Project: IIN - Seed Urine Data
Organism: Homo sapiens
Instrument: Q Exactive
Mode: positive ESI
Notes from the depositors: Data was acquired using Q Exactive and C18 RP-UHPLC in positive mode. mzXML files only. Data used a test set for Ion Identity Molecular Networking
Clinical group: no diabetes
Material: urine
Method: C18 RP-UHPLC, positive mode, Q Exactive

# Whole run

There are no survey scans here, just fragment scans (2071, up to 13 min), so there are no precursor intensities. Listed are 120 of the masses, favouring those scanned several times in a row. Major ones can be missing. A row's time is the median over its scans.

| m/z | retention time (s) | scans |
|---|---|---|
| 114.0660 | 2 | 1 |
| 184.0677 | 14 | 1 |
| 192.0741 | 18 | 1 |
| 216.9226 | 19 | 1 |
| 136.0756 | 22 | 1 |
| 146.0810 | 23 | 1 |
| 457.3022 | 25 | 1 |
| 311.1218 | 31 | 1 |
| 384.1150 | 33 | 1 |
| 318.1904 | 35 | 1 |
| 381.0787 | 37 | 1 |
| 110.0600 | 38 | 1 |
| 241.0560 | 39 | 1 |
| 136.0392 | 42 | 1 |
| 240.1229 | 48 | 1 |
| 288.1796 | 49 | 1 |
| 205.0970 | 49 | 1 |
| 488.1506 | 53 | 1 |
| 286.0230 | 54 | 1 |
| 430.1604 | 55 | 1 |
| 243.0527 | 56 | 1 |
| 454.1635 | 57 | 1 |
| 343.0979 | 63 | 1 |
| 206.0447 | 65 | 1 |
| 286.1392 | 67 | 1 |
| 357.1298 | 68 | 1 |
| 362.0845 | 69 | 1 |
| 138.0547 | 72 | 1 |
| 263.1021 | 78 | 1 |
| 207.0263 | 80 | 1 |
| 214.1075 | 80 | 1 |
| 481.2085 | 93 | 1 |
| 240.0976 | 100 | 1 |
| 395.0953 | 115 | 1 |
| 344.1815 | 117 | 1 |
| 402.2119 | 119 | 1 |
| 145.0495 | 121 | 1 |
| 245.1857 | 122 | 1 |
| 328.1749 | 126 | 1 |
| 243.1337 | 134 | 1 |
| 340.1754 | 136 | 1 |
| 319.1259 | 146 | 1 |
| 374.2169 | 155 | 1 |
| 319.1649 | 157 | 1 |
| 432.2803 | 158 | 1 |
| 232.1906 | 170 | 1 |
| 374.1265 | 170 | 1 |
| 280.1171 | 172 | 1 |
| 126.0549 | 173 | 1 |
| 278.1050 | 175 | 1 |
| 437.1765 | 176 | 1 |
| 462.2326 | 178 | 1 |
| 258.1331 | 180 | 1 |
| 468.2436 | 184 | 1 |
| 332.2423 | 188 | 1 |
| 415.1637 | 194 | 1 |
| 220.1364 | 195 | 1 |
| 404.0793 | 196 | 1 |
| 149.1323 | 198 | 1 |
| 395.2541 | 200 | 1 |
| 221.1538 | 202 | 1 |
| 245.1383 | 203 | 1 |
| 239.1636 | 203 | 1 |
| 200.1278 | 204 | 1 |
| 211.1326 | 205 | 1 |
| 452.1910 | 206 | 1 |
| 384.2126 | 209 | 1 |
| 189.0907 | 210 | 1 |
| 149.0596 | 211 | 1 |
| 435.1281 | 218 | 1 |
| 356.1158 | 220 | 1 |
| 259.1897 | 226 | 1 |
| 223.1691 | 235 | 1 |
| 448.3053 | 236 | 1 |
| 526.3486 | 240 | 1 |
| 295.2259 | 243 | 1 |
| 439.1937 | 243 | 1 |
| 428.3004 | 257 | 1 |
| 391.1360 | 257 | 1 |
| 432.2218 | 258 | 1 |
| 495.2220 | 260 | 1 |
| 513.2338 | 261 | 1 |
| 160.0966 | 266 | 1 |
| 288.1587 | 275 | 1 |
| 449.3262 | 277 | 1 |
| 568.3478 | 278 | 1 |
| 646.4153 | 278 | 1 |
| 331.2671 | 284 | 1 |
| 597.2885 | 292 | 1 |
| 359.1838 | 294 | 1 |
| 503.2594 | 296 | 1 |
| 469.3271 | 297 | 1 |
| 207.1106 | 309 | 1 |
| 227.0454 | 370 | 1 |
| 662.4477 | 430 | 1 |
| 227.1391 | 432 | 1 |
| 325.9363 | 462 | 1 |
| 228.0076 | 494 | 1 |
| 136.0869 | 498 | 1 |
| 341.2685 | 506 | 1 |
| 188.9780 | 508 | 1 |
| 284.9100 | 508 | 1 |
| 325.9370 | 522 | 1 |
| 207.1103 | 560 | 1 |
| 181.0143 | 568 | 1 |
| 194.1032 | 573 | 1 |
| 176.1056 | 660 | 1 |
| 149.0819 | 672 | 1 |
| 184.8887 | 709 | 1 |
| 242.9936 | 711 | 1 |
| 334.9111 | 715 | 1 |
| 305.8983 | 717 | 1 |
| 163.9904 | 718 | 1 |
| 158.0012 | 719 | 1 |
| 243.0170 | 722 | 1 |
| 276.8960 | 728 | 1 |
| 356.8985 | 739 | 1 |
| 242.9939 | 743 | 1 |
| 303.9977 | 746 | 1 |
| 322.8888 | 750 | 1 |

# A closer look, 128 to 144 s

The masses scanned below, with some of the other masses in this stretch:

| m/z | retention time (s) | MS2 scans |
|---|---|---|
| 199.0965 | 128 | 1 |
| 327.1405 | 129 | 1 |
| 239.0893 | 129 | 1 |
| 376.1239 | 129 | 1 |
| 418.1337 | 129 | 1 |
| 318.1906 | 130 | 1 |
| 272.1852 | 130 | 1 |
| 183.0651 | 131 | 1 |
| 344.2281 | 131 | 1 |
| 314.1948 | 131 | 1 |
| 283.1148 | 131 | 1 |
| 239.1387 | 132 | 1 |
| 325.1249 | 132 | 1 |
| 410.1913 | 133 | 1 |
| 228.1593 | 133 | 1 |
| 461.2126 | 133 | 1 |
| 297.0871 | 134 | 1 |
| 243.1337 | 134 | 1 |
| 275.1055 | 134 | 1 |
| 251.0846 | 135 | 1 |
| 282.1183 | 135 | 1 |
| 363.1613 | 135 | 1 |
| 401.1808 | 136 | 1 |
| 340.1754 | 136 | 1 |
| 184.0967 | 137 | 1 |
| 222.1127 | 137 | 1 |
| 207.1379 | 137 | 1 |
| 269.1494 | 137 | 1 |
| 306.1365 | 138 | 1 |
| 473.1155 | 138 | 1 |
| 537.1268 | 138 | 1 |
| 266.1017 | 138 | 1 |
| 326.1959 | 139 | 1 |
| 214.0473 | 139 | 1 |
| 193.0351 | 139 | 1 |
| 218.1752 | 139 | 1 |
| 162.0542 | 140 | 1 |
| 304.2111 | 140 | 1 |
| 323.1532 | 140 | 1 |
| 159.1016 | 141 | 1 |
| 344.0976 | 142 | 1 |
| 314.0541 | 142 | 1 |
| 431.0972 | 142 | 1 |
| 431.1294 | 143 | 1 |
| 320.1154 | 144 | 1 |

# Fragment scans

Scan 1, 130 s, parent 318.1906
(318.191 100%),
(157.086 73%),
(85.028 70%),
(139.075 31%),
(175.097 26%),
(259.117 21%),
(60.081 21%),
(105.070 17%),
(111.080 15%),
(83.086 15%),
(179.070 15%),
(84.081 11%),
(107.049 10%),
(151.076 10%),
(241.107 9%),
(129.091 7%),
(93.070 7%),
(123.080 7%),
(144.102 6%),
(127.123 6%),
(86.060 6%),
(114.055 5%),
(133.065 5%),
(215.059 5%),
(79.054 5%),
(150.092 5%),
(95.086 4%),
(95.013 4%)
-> Fragments are those of a acylcarnitine. Mass fits CAR 8:1;O2, C15H27NO6, as [M+H]+. Only the carbons, unsaturation and extra oxygens of the chain are known.
Peaks: 60.081 C3H10N+ | 79.054 C6H7+ | 83.086 C6H11+ | 84.081 C5H10N+ | 85.028 C4H5O2+ | 86.060 C4H8NO+ | 93.070 C7H9+ | 95.013 C5H3O2+ | 95.086 C7H11+ | 105.070 C8H9+ | 107.049 C7H7O+ | 111.080 C7H11O+ | 114.055 C5H8NO2+ | 123.080 C8H11O+ | 129.091 C7H13O2+ | 133.065 C9H9O+ | 139.075 C8H11O2+ | 144.102 C7H14NO2+ | 150.092 C9H12NO+ | 151.076 C9H11O2+ | 157.086 C8H13O3+ | 175.097 C8H15O4+ | 241.107 C12H17O5+ | 259.117 C12H19O6+ (loss of C3H9N) | 318.191 C15H28NO6+ precursor

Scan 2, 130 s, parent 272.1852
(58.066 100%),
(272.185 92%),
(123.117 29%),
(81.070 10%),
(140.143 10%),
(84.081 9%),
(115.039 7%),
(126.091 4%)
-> Likely formula C14H25NO4 ([M+H]+, ion C14H26NO4+). (p = 0.97). Likely class: Fatty Acyls.
Peaks: 58.066 C3H8N+ | 81.070 C6H9+ | 84.081 C5H10N+ | 115.039 C5H7O3+ | 123.117 C9H15+ | 126.091 C7H12NO+ | 140.143 C9H18N+ | 272.185 C14H26NO4+ precursor
Ranked candidates for C14H25NO4 [M+H]+: COC(=O)CCC(=O)OC1CC(C)(C)NC(C)(C)C1: 0.25 | CC1(C)CC(OC(=O)CCCC(=O)O)CC(C)(C)N1: 0.23 | CC(CC(=O)OC1CC(C)(C)NC(C)(C)C1)C(=O)O: 0.04 | other: 0.48

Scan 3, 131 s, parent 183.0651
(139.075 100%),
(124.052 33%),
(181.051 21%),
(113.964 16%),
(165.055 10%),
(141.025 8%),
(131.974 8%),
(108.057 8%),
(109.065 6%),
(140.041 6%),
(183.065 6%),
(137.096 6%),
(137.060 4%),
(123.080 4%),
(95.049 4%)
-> Composition C9H11O4+; not identified further. Possibly formed in the source. (p = 1.00).
Peaks: 95.049 C6H7O+ (loss of C3H4O3) | 109.065 C7H9O+ (loss of C2H2O3) | 124.052 C7H8O2+• | 137.060 C8H9O2+ (loss of CH2O2) | 139.075 C8H11O2+ (loss of CO2) | 165.055 C9H9O3+ (loss of H2O) | 183.065 C9H11O4+ precursor

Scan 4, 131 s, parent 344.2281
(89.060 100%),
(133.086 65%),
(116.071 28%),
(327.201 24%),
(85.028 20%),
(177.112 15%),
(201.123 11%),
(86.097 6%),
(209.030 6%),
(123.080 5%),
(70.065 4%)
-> Composition C14H34NO8+; not identified further. (p = 1.00). Likely class: Organooxygen compounds.
Peaks: 85.028 C4H5O2+ | 89.060 C4H9O2+ | 123.080 C8H11O+ | 133.086 C6H13O3+ | 177.112 C8H17O4+ | 327.201 C14H31O8+ (loss of NH3)

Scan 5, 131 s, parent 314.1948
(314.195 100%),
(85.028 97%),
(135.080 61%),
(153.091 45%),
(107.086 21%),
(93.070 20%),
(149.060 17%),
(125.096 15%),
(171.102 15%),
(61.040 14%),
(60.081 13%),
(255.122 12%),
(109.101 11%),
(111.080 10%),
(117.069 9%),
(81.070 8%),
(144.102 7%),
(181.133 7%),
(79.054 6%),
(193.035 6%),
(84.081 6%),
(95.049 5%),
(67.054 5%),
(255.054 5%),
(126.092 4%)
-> Level 3: CAR 9:2;O | C16H27NO5 | [M+H]+. The places of the oxygens and of any double bond are not determined.
Peaks: 60.081 C3H10N+ | 67.054 C5H7+ | 79.054 C6H7+ | 81.070 C6H9+ | 84.081 C5H10N+ | 85.028 C4H5O2+ | 93.070 C7H9+ | 95.049 C6H7O+ | 107.086 C8H11+ | 109.101 C8H13+ | 111.080 C7H11O+ | 117.069 C9H9+ | 125.096 C8H13O+ | 126.092 C7H12NO+ | 135.080 C9H11O+ | 144.102 C7H14NO2+ | 149.060 C9H9O2+ | 153.091 C9H13O2+ | 171.102 C9H15O3+ | 255.122 C13H19O5+ (loss of C3H9N) | 314.195 C16H28NO5+ precursor

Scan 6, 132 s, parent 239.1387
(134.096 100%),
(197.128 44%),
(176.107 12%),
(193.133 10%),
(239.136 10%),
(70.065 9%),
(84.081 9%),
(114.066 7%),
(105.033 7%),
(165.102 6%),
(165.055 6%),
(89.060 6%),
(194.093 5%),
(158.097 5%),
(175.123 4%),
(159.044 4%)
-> Likely formula C12H18N2O3 ([M+H]+, ion C12H19N2O3+). (p = 0.96). Likely class: Carboxylic acids and derivatives.
Peaks: 70.065 C4H8N+ | 84.081 C5H10N+ | 105.033 C7H5O+ | 134.096 C9H12N+ | 158.097 C11H12N+ | 165.055 C9H9O3+ (loss of C3H10N2) | 165.102 C9H13N2O+ (loss of C3H6O2) | 175.123 C11H15N2+ (loss of CH2O2 + H2O) | 176.107 C11H14NO+ (loss of CH5NO2) | 193.133 C11H17N2O+ (loss of CH2O2) | 197.128 C10H17N2O2+ (loss of C2H2O) | 239.136 C12H19N2O3+ precursor
Ranked candidates for C12H18N2O3 [M+H]+: CC(=O)NC(CCCCn1cccc1)C(=O)O (in silico): 0.13 | CC(=O)c1cccn1CCCCC(N)C(=O)O (in silico): 0.06 | other: 0.81

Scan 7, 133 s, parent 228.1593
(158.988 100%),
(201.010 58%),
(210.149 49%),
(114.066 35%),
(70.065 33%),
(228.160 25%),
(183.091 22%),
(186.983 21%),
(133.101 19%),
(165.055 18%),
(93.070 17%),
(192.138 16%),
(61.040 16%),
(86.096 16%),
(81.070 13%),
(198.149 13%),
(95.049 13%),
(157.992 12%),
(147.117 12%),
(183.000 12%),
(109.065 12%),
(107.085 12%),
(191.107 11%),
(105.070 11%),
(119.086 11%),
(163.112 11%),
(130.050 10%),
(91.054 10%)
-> Composition C12H22NO3+; not identified further. This scan alone may not settle the call.

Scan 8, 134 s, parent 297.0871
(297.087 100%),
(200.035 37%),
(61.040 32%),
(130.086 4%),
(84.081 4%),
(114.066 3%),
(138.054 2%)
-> Likely formula C11H18N2O4S ([M+Na]+, ion C11H18N2NaO4S+). (p = 0.93). Likely class: Carboxylic acids and derivatives. Another ion of the same compound would help confirm this.
Peaks: 84.081 C5H10N+ | 130.086 C6H12NO2+ | 200.035 C6H11NNaO3S+ (loss of C5H7NO) | 297.087 C11H18N2NaO4S+ precursor

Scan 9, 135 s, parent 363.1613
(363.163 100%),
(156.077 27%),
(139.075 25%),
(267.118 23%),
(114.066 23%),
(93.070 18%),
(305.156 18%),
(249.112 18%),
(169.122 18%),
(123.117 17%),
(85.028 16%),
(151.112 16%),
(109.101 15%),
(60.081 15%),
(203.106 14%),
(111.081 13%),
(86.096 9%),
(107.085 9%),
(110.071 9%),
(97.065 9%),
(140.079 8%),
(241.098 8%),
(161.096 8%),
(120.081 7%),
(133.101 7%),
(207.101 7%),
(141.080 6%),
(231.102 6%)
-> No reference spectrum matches. No formula scored well. Fragments with one fitting formula: 169.122 C10H17O2+, 151.112 C10H15O+, 133.101 C10H13+, 123.117 C9H15+, 120.081 C8H10N+, 114.066 C4H8N3O+, 111.081 C7H11O+, 110.071 C5H8N3+, 109.101 C8H13+, 107.085 C8H11+, 97.065 C6H9O+, 93.070 C7H9+, 86.096 C5H12N+, 85.028 C4H5O2+, 60.081 C3H10N+. Often a marker: 120.081 (phenylalanine immonium), 110.071 (histidine immonium), 86.096 (leucine or isoleucine immonium); isomers are possible.

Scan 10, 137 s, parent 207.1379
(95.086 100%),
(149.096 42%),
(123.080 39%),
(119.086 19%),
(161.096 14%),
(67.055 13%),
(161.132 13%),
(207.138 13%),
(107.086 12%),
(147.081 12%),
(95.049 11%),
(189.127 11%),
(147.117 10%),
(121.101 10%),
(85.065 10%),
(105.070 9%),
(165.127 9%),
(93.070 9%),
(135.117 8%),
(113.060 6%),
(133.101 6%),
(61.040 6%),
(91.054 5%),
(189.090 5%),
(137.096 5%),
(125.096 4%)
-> Composition C13H19O2+; not identified further. (p = 1.00).
Peaks: 67.055 C5H7+ | 85.065 C5H9O+ | 91.054 C7H7+ | 93.070 C7H9+ | 95.049 C6H7O+ | 95.086 C7H11+ | 105.070 C8H9+ | 107.086 C8H11+ | 113.060 C6H9O2+ (loss of C7H10) | 119.086 C9H11+ (loss of C4H8O2) | 121.101 C9H13+ (loss of C4H6O2) | 123.080 C8H11O+ (loss of C5H8O) | 125.096 C8H13O+ (loss of C5H6O) | 133.101 C10H13+ (loss of C3H6O2) | 135.117 C10H15+ (loss of C3H4O2) | 137.096 C9H13O+ (loss of C4H6O) | 147.081 C10H11O+ (loss of C3H8O) | 147.117 C11H15+ (loss of C2H4O2) | 149.096 C10H13O+ (loss of C3H6O) | 161.096 C11H13O+ (loss of C2H6O) | 161.132 C12H17+ (loss of CH2O2) | 165.127 C11H17O+ (loss of C2H2O) | 189.127 C13H17O+ (loss of H2O) | 207.138 C13H19O2+ precursor

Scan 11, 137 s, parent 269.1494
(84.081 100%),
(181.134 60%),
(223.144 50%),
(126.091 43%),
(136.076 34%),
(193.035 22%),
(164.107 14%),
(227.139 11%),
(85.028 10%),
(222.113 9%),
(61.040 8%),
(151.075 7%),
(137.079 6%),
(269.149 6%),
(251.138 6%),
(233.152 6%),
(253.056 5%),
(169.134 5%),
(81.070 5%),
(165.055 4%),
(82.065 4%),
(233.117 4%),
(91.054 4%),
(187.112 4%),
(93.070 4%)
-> Likely formula C13H20N2O4 ([M+H]+, ion C13H21N2O4+). (p = 0.95). Likely class: Carboxylic acids and derivatives.
Peaks: 81.070 C6H9+ | 82.065 C5H8N+ | 84.081 C5H10N+ | 85.028 C4H5O2+ | 91.054 C7H7+ | 93.070 C7H9+ | 126.091 C7H12NO+ | 136.076 C8H10NO+ | 151.075 C9H11O2+ | 164.107 C10H14NO+ | 165.055 C9H9O3+ | 169.134 C9H17N2O+ | 181.134 C10H17N2O+ (loss of C3H4O3) | 222.113 C12H16NO3+ (loss of CH5NO) | 223.144 C12H19N2O2+ (loss of CH2O2) | 227.139 C11H19N2O3+ (loss of C2H2O) | 251.138 C13H19N2O3+ (loss of H2O) | 269.149 C13H21N2O4+ precursor
Ranked candidates for C13H20N2O4 [M+H]+: C#CCCC(=O)NCCCCC(NC(C)=O)C(=O)O (in silico): 0.15 | CC(=O)NC(CCCCNCc1ccco1)C(=O)O: 0.04 | other: 0.81

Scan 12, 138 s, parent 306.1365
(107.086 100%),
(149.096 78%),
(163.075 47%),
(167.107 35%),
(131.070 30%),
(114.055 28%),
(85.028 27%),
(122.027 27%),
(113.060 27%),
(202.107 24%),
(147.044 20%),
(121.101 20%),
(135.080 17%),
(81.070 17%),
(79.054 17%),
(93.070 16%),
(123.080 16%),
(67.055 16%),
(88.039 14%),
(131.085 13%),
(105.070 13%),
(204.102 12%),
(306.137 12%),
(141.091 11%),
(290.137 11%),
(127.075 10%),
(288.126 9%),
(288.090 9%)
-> Likely formula C13H23NO5S ([M+H]+, ion C13H24NO5S+). (p = 0.85). Likely class: Carboxylic acids and derivatives.
Peaks: 67.055 C5H7+ | 79.054 C6H7+ | 81.070 C6H9+ | 85.028 C4H5O2+ | 88.039 C3H6NO2+ | 93.070 C7H9+ | 105.070 C8H9+ | 107.086 C8H11+ | 113.060 C6H9O2+ | 114.055 C5H8NO2+ | 121.101 C9H13+ | 122.027 C3H8NO2S+ | 123.080 C8H11O+ | 127.075 C7H11O2+ | 131.070 C6H11O3+ | 131.085 C10H11+ | 135.080 C9H11O+ | 141.091 C8H13O2+ | 147.044 C9H7O2+ | 149.096 C10H13O+ | 163.075 C10H11O2+ | 167.107 C10H15O2+ | 202.107 C9H16NO4+ | 204.102 C12H14NO2+ | 288.126 C13H22NO4S+ (loss of H2O) | 306.137 C13H24NO5S+ precursor

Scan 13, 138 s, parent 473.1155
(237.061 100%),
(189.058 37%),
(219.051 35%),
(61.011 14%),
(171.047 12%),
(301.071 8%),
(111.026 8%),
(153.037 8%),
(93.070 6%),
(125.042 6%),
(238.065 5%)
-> Possibly a dimer of the ion at 237.061. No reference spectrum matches. Ranked ion formulas (unconfirmed): C18H25N4O7S2+ 0.10. Fragments with one fitting formula: 93.070 C7H9+.

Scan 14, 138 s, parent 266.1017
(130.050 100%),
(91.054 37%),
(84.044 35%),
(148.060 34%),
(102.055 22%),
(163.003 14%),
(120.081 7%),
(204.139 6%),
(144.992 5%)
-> Level 2: N-Phenylacetylglutamic acid | C13H15NO5 | [M+H]+ | O=C(O)CCC(NC(=O)Cc1ccccc1)C(=O)O. Class: Organic acids and derivatives / Carboxylic acids and derivatives.
Peaks: 84.044 C4H6NO+ | 91.054 C7H7+ benzyl/tropylium | 102.055 C4H8NO2+ | 130.050 C5H8NO3+ | 148.060 C5H10NO4+ from *NC(CCC(=O)O)C(=O)O

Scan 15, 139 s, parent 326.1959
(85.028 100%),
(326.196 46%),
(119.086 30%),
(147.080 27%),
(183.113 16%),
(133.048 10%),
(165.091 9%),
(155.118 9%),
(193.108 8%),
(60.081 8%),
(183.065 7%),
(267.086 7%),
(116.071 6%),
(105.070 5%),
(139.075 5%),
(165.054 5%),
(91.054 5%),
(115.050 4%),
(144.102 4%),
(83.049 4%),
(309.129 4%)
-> Level 3: CAR 10:3;O | C17H27NO5 | [M+H]+. Only the carbons, unsaturation and extra oxygens of the chain are known.
Peaks: 60.081 C3H10N+ | 83.049 C5H7O+ | 85.028 C4H5O2+ | 91.054 C7H7+ | 105.070 C8H9+ | 116.071 C5H10NO2+ | 119.086 C9H11+ | 139.075 C8H11O2+ | 144.102 C7H14NO2+ | 147.080 C10H11O+ | 165.054 C9H9O3+ | 165.091 C10H13O2+ | 183.065 C9H11O4+ | 326.196 C17H28NO5+ precursor

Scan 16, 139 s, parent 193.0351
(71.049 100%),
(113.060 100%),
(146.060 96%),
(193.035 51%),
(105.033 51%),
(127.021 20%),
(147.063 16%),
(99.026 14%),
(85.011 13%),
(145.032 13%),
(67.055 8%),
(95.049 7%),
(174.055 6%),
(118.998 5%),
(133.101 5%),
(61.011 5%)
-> Best ion formula, uncertain: C7H13O2S2+. (p = 0.66).
Peaks: 61.011 C2H5S+ | 67.055 C5H7+ | 71.049 C4H7O+ | 85.011 C4H5S+ | 95.049 C6H7O+ | 99.026 C5H7S+ (loss of C2H6O2S) | 105.033 C7H5O+ | 113.060 C6H9O2+ (loss of CH4S2) | 118.998 C4H7S2+ (loss of C3H6O2) | 127.021 C6H7OS+ | 145.032 C6H9O2S+ (loss of CH4S) | 193.035 C7H13O2S2+ precursor

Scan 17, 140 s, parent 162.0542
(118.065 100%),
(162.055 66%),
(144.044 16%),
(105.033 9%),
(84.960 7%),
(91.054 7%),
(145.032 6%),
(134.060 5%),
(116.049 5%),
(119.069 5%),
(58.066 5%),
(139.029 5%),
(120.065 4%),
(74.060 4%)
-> Likely formula C9H7NO2 ([M+H]+, ion C9H8NO2+). (p = 0.98). Likely class: Indoles and derivatives.
Peaks: 91.054 C7H7+ (loss of C2HNO2) | 105.033 C7H5O+ (loss of C2H3NO) | 116.049 C8H6N+ (loss of CH2O2) | 118.065 C8H8N+ (loss of CO2) | 134.060 C8H8NO+ (loss of CO) | 144.044 C9H6NO+ (loss of H2O) | 162.055 C9H8NO2+ precursor

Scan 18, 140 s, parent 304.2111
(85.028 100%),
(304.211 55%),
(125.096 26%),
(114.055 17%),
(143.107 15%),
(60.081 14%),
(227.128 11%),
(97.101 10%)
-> CAR 8:0;O, C15H29NO5, [M+H]+; acylcarnitine by its class-specific fragments. The places of the oxygens and of any double bond are not determined.
Peaks: 60.081 C3H10N+ | 85.028 C4H5O2+ | 97.101 C7H13+ | 114.055 C5H8NO2+ | 125.096 C8H13O+ | 143.107 C8H15O2+ | 227.128 C12H19O4+ | 304.211 C15H30NO5+ precursor

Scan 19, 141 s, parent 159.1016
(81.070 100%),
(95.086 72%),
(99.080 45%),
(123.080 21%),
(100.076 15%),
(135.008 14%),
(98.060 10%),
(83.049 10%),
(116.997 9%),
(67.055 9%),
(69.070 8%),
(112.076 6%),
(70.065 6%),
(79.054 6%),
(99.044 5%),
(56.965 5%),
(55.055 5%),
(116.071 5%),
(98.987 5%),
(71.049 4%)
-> Likely formula C8H14O3 ([M+H]+, ion C8H15O3+). (p = 0.71).
Peaks: 55.055 C4H7+ | 67.055 C5H7+ (loss of C3H8O3) | 69.070 C5H9+ (loss of C3H6O3) | 71.049 C4H7O+ (loss of C4H8O2) | 79.054 C6H7+ | 81.070 C6H9+ (loss of C2H6O3) | 83.049 C5H7O+ (loss of C3H8O2) | 95.086 C7H11+ (loss of CH2O2 + H2O) | 99.044 C5H7O2+ (loss of C3H8O) | 99.080 C6H11O+ (loss of C2H4O2) | 123.080 C8H11O+ (loss of 2 H2O)

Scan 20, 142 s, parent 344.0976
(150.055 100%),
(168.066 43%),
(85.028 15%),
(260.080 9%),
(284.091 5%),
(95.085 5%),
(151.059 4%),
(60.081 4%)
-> Likely formula C14H17NO9 ([M+H]+, ion C14H18NO9+). (p = 0.99). Likely class: Organooxygen compounds.
Peaks: 60.081 C3H10N+ | 85.028 C4H5O2+ | 95.085 C7H11+ | 150.055 C8H8NO2+ | 168.066 C8H10NO3+

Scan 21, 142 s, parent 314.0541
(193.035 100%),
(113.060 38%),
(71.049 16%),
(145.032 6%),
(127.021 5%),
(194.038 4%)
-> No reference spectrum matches. No formula scored well. Fragments with one fitting formula: 113.060 C6H9O2+, 71.049 C4H7O+.

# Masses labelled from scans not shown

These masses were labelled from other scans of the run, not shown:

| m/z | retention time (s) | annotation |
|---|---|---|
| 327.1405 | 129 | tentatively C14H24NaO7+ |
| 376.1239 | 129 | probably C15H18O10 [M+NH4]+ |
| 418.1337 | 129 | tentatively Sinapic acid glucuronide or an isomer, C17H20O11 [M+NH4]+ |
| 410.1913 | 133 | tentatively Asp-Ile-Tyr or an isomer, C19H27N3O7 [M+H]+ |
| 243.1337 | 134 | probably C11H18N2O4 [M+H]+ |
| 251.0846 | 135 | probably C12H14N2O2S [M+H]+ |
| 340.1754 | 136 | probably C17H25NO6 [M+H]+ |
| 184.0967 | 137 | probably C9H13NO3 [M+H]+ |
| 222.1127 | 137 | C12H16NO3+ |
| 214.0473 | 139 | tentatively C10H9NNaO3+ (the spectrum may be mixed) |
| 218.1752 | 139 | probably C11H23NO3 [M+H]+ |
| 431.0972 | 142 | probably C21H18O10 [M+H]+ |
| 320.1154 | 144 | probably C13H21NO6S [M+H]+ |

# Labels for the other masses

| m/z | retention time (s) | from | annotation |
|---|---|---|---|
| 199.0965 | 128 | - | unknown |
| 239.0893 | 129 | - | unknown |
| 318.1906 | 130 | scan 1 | CAR 8:1;O2, C15H27NO6 [M+H]+ |
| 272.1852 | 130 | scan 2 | probably C14H25NO4 [M+H]+ |
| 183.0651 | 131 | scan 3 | C9H11O4+ |
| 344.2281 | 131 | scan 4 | C14H34NO8+ |
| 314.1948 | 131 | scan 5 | CAR 9:2;O, C16H27NO5 [M+H]+ |
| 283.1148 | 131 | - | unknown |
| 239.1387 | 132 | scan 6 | probably C12H18N2O3 [M+H]+ |
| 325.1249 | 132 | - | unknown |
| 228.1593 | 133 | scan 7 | probably C12H22NO3+ |
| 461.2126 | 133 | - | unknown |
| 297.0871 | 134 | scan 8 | probably C11H18N2O4S [M+Na]+ |
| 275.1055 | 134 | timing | probably [M+H]+ of the molecule that gives 297.0871 (C11H18N2O4S) |
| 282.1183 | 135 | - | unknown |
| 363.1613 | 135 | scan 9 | unknown |
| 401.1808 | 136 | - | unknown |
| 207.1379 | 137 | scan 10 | C13H19O2+ |
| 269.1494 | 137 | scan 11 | probably C13H20N2O4 [M+H]+ |
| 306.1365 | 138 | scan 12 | probably C13H23NO5S [M+H]+ |
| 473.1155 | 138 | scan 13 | unknown |
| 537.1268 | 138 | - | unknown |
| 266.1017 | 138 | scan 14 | putatively N-Phenylacetylglutamic acid, C13H15NO5 [M+H]+ |
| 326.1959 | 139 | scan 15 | CAR 10:3;O, C17H27NO5 [M+H]+ |
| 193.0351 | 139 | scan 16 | tentatively C7H13O2S2+ |
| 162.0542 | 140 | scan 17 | probably C9H7NO2 [M+H]+ |
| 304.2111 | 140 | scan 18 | CAR 8:0;O, C15H29NO5 [M+H]+ |
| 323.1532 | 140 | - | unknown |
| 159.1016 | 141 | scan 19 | probably C8H14O3 [M+H]+ |
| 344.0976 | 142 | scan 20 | probably C14H17NO9 [M+H]+ |
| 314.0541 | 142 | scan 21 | unknown |
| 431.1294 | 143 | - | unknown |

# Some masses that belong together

- At 134 s, 2 masses probably come from one molecule, C11H18N2O4S: 297.0871 [M+Na]+ and 275.1055 [M+H]+.